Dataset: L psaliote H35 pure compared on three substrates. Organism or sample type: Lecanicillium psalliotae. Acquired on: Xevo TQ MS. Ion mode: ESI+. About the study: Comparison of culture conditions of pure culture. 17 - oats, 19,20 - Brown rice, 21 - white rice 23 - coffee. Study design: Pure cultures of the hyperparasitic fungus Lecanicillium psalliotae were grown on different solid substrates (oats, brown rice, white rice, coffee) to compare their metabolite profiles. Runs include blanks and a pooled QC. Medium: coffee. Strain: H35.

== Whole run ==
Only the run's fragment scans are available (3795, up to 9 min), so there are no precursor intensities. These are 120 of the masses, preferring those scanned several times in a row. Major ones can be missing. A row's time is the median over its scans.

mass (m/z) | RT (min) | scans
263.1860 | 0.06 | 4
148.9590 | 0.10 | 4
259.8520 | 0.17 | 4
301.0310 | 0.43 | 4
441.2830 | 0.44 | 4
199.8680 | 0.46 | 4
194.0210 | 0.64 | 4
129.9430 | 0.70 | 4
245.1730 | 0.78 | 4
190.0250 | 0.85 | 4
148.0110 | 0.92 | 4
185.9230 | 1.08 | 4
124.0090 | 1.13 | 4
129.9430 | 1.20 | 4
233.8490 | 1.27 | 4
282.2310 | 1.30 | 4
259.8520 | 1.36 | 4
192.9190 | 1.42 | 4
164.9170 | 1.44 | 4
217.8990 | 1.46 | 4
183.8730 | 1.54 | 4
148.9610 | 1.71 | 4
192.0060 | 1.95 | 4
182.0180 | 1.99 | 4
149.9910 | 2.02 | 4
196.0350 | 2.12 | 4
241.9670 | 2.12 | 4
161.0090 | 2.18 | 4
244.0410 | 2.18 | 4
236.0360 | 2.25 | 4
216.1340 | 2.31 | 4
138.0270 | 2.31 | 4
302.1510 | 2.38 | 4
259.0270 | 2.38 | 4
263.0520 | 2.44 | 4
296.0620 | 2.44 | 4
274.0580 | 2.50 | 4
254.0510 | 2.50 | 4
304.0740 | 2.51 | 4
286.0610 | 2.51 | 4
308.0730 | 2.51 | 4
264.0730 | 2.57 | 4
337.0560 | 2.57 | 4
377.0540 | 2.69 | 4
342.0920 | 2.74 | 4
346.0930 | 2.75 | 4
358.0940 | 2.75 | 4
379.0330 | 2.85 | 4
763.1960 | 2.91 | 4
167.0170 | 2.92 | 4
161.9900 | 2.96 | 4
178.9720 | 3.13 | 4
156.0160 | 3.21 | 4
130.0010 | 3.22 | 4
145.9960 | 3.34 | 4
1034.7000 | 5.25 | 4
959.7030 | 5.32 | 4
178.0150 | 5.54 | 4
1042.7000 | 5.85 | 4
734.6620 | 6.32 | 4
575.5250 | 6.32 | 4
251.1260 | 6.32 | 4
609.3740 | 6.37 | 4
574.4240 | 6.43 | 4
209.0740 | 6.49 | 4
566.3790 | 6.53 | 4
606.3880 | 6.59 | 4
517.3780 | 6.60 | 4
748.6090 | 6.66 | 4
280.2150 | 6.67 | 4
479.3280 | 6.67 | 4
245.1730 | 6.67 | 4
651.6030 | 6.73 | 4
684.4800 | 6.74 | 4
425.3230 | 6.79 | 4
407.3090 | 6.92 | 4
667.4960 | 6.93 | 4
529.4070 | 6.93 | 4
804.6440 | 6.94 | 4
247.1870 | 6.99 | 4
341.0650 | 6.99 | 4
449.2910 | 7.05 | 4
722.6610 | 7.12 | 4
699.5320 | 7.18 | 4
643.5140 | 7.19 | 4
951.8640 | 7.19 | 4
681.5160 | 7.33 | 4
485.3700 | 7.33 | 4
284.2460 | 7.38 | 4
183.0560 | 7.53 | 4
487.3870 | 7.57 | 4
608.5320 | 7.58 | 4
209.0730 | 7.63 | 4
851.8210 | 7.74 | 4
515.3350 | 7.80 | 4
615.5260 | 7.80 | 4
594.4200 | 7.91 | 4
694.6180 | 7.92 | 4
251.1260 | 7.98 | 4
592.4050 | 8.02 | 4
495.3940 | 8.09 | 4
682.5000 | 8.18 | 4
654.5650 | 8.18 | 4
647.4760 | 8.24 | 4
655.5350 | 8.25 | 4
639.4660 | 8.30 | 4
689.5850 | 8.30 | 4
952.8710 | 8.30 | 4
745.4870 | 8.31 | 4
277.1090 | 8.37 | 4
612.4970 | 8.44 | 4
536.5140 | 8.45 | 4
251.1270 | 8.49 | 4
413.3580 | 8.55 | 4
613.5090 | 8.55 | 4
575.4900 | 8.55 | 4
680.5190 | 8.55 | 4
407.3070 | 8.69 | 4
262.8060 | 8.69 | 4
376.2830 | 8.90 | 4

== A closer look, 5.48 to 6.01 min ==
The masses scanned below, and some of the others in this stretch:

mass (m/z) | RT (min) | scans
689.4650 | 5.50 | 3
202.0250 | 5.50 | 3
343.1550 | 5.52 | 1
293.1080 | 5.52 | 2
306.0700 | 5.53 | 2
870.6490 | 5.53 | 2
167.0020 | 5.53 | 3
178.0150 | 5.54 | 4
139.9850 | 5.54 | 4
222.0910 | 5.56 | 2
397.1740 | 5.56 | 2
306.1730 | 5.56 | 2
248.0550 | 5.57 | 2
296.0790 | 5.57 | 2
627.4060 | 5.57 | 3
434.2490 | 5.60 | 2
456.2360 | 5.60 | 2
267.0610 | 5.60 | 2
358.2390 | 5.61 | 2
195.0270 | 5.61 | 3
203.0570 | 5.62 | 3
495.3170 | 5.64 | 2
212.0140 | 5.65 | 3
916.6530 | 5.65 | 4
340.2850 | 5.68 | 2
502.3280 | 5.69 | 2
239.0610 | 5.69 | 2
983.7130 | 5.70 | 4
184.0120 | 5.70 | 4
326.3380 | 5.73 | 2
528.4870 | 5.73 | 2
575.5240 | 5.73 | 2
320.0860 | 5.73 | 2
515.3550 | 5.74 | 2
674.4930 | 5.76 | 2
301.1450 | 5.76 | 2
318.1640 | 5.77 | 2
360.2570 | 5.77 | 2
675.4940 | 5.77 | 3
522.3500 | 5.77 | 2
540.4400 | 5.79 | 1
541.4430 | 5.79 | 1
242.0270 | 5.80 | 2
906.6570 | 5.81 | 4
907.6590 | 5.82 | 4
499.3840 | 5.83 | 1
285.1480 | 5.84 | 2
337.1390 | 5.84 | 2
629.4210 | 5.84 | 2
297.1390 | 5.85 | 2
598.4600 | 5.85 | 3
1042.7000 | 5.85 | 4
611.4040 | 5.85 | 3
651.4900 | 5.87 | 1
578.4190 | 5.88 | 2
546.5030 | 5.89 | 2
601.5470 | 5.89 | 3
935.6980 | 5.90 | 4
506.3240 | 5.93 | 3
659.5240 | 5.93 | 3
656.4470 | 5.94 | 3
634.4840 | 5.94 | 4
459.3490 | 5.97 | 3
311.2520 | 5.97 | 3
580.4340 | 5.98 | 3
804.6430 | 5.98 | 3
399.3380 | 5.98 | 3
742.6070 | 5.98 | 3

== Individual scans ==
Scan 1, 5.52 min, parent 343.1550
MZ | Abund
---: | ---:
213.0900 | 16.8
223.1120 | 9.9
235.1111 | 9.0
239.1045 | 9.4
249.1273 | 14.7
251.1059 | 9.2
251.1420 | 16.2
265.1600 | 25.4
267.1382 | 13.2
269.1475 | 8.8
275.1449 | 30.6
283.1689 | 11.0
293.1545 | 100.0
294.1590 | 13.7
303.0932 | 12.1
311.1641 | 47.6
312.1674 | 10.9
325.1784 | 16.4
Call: Ion formula C20H23O5+; adduct and structure open.

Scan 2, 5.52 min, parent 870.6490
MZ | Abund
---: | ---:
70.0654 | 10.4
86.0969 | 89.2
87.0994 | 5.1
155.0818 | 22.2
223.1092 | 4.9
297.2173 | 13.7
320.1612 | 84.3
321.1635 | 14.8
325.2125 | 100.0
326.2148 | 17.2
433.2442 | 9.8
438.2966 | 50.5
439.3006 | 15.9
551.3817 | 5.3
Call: Fragments with one fitting formula: 155.0818 C7H11N2O2+, 86.0969 C5H12N+, 70.0654 C4H8N+. Formula: undetermined. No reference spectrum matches.

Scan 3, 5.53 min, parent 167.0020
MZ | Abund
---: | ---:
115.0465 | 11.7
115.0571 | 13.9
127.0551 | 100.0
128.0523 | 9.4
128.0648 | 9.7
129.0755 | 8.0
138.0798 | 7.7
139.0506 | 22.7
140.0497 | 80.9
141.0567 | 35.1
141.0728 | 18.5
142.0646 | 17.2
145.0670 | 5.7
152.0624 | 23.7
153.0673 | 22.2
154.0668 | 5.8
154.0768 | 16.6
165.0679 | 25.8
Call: Formula: undetermined. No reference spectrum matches.

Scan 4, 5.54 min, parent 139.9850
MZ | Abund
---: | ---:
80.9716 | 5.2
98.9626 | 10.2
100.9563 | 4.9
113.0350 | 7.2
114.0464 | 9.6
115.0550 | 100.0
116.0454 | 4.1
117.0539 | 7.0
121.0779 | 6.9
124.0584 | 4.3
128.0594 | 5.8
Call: Formula: undetermined. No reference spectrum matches.

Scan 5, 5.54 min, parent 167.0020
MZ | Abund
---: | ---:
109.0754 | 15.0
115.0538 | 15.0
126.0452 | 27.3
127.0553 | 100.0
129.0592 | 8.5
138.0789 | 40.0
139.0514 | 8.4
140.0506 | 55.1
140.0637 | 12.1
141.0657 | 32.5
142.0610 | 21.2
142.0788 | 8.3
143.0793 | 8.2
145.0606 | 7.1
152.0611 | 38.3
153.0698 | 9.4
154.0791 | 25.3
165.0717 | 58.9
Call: Formula: undetermined. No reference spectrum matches.

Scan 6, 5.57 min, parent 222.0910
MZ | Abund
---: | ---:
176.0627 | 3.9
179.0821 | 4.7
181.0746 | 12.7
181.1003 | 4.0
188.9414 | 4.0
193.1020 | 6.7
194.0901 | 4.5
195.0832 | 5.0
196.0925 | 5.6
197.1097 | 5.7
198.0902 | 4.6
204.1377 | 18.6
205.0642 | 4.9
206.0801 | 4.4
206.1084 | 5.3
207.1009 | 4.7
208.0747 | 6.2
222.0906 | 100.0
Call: Precursor loses NH3 to 205.0642. Formula: undetermined. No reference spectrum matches.

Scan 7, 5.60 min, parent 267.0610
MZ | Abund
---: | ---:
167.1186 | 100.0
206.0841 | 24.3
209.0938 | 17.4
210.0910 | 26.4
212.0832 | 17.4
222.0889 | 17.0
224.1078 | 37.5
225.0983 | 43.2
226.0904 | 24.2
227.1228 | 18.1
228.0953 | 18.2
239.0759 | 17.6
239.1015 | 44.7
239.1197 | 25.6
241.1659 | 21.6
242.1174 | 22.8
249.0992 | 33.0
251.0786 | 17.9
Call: Formula: undetermined. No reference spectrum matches.

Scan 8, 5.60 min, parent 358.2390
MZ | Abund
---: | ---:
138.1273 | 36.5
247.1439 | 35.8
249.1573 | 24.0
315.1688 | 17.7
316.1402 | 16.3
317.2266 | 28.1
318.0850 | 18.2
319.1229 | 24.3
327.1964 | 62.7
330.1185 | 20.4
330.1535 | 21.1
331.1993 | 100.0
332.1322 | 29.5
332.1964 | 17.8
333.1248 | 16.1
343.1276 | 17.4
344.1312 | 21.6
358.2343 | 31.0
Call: Precursor loses CH5N to 327.1964. Fragments with one fitting formula: 138.1273 C9H16N+. Formula: undetermined. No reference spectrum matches.

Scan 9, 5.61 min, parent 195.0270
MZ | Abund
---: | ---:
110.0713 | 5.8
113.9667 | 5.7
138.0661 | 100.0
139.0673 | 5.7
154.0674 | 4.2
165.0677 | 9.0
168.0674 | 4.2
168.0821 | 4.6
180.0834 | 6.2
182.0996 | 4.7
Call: Formula: undetermined. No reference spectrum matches.

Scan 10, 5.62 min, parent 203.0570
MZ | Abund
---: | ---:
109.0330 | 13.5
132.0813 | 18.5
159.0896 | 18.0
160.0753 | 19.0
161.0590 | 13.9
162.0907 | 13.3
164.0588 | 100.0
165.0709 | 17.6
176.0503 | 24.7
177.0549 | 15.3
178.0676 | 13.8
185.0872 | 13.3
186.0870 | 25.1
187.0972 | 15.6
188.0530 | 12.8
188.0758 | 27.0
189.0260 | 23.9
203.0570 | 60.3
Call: Fragments with one fitting formula: 132.0813 C9H10N+. Formula: undetermined. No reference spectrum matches.

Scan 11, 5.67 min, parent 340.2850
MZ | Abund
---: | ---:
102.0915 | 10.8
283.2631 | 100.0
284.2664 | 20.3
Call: Best ion formula, uncertain: C20H38NO3+. A better scan would help confirm this.
Fragment ions:
102.0915: C5H12NO+
283.2631: C18H35O2+ (C2H3NO lost)

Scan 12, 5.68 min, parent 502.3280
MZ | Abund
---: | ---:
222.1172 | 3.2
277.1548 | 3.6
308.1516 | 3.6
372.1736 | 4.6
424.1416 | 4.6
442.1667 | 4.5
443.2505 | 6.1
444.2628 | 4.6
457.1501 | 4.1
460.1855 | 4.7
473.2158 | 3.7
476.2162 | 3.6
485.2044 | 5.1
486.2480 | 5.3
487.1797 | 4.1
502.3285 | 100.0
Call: Best ion formula, uncertain: C26H49NO6P+. A better scan would help confirm this.

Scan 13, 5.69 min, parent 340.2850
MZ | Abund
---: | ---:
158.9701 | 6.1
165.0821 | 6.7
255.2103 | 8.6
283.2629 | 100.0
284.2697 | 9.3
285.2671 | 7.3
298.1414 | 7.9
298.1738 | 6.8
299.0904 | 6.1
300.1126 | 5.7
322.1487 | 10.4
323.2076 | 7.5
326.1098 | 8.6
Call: Best ion formula, uncertain: C20H38NO3+.
Fragment ions:
255.2103: C19H27+
283.2629: C18H35O2+ (C2H3NO lost)

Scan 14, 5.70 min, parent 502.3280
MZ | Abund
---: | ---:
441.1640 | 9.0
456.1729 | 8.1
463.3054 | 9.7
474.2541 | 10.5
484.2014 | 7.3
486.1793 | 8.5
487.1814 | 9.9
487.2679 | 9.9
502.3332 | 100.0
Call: Best ion formula, uncertain: C26H49NO6P+. A better scan would help confirm this.

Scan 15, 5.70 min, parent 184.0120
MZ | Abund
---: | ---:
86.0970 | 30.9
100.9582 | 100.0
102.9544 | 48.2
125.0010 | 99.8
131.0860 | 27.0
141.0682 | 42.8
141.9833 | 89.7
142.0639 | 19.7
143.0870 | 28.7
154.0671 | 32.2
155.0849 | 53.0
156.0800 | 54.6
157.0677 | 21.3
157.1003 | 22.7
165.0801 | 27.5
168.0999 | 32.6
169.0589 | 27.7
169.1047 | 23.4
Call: Likely inorganic or metal-containing ion. A better scan would help confirm this.

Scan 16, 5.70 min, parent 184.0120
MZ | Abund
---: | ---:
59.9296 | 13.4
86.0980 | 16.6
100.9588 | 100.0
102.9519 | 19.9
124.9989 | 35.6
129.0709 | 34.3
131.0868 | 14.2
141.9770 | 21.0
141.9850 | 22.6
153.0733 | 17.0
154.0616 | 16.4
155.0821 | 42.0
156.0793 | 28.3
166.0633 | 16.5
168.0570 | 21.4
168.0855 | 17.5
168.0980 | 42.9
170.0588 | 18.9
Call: Likely inorganic or metal-containing ion. A better scan would help confirm this.

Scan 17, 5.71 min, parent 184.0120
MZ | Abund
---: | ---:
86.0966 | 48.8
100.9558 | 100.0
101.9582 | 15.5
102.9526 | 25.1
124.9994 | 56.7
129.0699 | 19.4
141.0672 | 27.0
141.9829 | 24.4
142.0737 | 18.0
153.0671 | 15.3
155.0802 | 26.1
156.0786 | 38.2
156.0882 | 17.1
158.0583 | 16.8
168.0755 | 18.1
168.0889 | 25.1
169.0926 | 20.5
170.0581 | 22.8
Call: Likely inorganic or metal-containing ion. A better scan would help confirm this.

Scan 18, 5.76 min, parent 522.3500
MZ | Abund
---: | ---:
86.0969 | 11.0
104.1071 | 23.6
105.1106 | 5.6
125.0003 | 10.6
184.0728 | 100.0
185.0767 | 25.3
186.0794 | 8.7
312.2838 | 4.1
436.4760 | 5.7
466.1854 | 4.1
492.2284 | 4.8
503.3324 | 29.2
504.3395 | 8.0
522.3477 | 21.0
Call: Fragments with one fitting formula: 104.1071 C5H14NO+, 86.0969 C5H12N+. Formula: undetermined. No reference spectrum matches.

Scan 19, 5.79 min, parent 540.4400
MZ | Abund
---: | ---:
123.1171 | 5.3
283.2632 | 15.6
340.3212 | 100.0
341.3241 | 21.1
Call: Fragments with one fitting formula: 123.1171 C9H15+. Tentative formulas, best first: C35H58NO3+, score 0.15. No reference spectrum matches.

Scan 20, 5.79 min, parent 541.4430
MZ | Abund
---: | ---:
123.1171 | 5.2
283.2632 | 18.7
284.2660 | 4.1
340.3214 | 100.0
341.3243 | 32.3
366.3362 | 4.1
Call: Fragments with one fitting formula: 123.1171 C9H15+. Tentative formulas, best first: C31H61N2O3S+, score 0.10. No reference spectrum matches.

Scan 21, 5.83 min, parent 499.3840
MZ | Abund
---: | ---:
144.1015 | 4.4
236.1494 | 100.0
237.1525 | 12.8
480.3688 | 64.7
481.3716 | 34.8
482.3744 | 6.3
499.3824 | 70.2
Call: Best ion formula, uncertain: C28H52NO6+. What was isolated is the M+1 isotope of that ion.

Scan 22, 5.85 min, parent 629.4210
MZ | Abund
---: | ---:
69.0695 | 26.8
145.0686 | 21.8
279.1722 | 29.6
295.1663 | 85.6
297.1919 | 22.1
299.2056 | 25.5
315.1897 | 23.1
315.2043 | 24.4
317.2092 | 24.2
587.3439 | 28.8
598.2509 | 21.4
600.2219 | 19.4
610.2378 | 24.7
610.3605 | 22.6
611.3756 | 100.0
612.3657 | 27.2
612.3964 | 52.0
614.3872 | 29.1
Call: Precursor loses NH3 to 612.3964. Fragments with one fitting formula: 69.0695 C5H9+. Formula: undetermined. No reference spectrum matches.

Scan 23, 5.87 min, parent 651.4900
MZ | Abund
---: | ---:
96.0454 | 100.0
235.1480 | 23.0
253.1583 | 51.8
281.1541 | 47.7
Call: Best ion formula, uncertain: C44H63N2O2+.
Fragment ions:
96.0454: C5H6NO+
235.1480: C18H19+
253.1583: C18H21O+
281.1541: C19H21O2+

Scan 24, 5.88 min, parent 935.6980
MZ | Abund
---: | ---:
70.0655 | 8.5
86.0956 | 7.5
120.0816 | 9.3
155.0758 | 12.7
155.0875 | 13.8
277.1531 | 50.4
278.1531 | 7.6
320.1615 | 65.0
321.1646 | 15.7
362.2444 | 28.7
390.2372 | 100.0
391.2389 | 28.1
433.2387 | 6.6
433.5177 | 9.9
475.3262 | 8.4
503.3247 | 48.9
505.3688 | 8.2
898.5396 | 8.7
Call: Fragments with one fitting formula: 120.0816 C8H10N+, 70.0655 C4H8N+. Formula: undetermined. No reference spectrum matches.

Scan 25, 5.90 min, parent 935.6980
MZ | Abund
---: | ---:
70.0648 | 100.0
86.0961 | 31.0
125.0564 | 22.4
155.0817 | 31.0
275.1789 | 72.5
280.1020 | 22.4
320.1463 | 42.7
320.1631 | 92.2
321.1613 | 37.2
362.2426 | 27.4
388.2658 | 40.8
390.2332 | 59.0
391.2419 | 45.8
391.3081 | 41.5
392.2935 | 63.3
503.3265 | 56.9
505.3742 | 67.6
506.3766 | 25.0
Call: Fragments with one fitting formula: 155.0817 C7H11N2O2+, 86.0961 C5H12N+, 70.0648 C4H8N+. Formula: undetermined. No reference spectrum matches.

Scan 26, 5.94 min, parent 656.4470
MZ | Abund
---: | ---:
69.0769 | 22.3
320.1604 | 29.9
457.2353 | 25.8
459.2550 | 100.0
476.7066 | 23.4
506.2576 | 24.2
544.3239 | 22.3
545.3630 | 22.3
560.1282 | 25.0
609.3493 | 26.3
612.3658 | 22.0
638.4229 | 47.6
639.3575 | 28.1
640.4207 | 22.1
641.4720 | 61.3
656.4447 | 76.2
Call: Best ion formula, uncertain: C44H59NNaO2+. Another ion of the same compound would help confirm this.

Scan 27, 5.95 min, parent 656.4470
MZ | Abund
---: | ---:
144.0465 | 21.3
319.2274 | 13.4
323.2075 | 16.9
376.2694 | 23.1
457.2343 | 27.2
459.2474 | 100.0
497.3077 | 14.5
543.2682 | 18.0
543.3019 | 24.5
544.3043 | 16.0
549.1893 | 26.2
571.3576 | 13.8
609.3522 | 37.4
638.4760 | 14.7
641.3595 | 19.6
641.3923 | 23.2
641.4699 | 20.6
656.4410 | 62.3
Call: Best ion formula, uncertain: C44H59NNaO2+. Another ion of the same compound would help confirm this.

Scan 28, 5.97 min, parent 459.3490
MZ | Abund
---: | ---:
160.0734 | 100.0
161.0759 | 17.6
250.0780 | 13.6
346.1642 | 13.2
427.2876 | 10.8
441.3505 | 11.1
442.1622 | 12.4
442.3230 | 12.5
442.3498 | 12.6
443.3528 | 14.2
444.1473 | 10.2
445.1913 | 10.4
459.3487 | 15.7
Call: Precursor loses NH3 to 442.3230. Tentative formulas, best first: C29H47O4+, score 0.11. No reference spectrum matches.

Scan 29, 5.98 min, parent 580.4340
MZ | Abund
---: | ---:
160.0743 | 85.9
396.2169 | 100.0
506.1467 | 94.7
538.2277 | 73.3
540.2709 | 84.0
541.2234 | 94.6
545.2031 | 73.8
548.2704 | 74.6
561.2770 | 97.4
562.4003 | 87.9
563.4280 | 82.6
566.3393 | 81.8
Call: Best ion formula, uncertain: C30H63NO7P+.

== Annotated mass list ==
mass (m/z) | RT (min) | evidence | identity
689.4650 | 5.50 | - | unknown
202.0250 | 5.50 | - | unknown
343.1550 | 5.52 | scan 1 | probably C20H23O5+
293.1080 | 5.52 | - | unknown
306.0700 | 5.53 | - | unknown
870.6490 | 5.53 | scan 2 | unknown
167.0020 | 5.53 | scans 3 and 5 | unknown
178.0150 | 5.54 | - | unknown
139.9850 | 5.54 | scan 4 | unknown
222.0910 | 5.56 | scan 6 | unknown
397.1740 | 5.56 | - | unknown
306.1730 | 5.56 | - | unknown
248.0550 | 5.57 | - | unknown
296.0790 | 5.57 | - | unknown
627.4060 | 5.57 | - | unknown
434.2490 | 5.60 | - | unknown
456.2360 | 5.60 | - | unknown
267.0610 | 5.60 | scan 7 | unknown
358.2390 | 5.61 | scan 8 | unknown
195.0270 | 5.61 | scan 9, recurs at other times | unknown (perhaps background, or a peak's tail)
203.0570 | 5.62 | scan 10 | unknown
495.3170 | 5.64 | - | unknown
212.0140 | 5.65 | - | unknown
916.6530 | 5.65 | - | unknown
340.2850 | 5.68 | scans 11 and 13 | tentatively C20H38NO3+
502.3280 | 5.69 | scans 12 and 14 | tentatively C26H49NO6P+
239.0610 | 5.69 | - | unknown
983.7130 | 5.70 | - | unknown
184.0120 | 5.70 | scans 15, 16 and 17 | probably an inorganic or metal-containing ion
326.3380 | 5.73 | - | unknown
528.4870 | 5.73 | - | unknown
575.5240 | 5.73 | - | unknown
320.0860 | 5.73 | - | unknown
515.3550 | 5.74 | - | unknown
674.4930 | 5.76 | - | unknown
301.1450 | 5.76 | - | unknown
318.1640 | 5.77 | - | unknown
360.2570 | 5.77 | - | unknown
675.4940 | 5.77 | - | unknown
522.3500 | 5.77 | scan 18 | unknown
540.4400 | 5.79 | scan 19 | unknown
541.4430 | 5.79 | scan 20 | unknown
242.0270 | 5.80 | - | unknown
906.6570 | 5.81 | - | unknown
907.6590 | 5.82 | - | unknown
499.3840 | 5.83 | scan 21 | perhaps an isotope peak of C28H52NO6+
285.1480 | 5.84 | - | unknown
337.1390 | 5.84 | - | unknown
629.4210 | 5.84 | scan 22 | unknown
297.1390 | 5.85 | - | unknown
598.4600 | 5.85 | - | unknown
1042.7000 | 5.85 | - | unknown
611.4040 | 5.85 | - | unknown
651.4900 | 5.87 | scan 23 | tentatively C44H63N2O2+
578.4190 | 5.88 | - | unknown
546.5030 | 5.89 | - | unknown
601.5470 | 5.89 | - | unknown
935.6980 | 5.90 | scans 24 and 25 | unknown
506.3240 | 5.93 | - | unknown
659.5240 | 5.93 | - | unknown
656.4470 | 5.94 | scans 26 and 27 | tentatively C44H59NNaO2+
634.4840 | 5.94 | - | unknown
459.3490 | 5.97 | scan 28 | unknown
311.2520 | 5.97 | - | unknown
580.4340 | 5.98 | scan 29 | tentatively C30H63NO7P+
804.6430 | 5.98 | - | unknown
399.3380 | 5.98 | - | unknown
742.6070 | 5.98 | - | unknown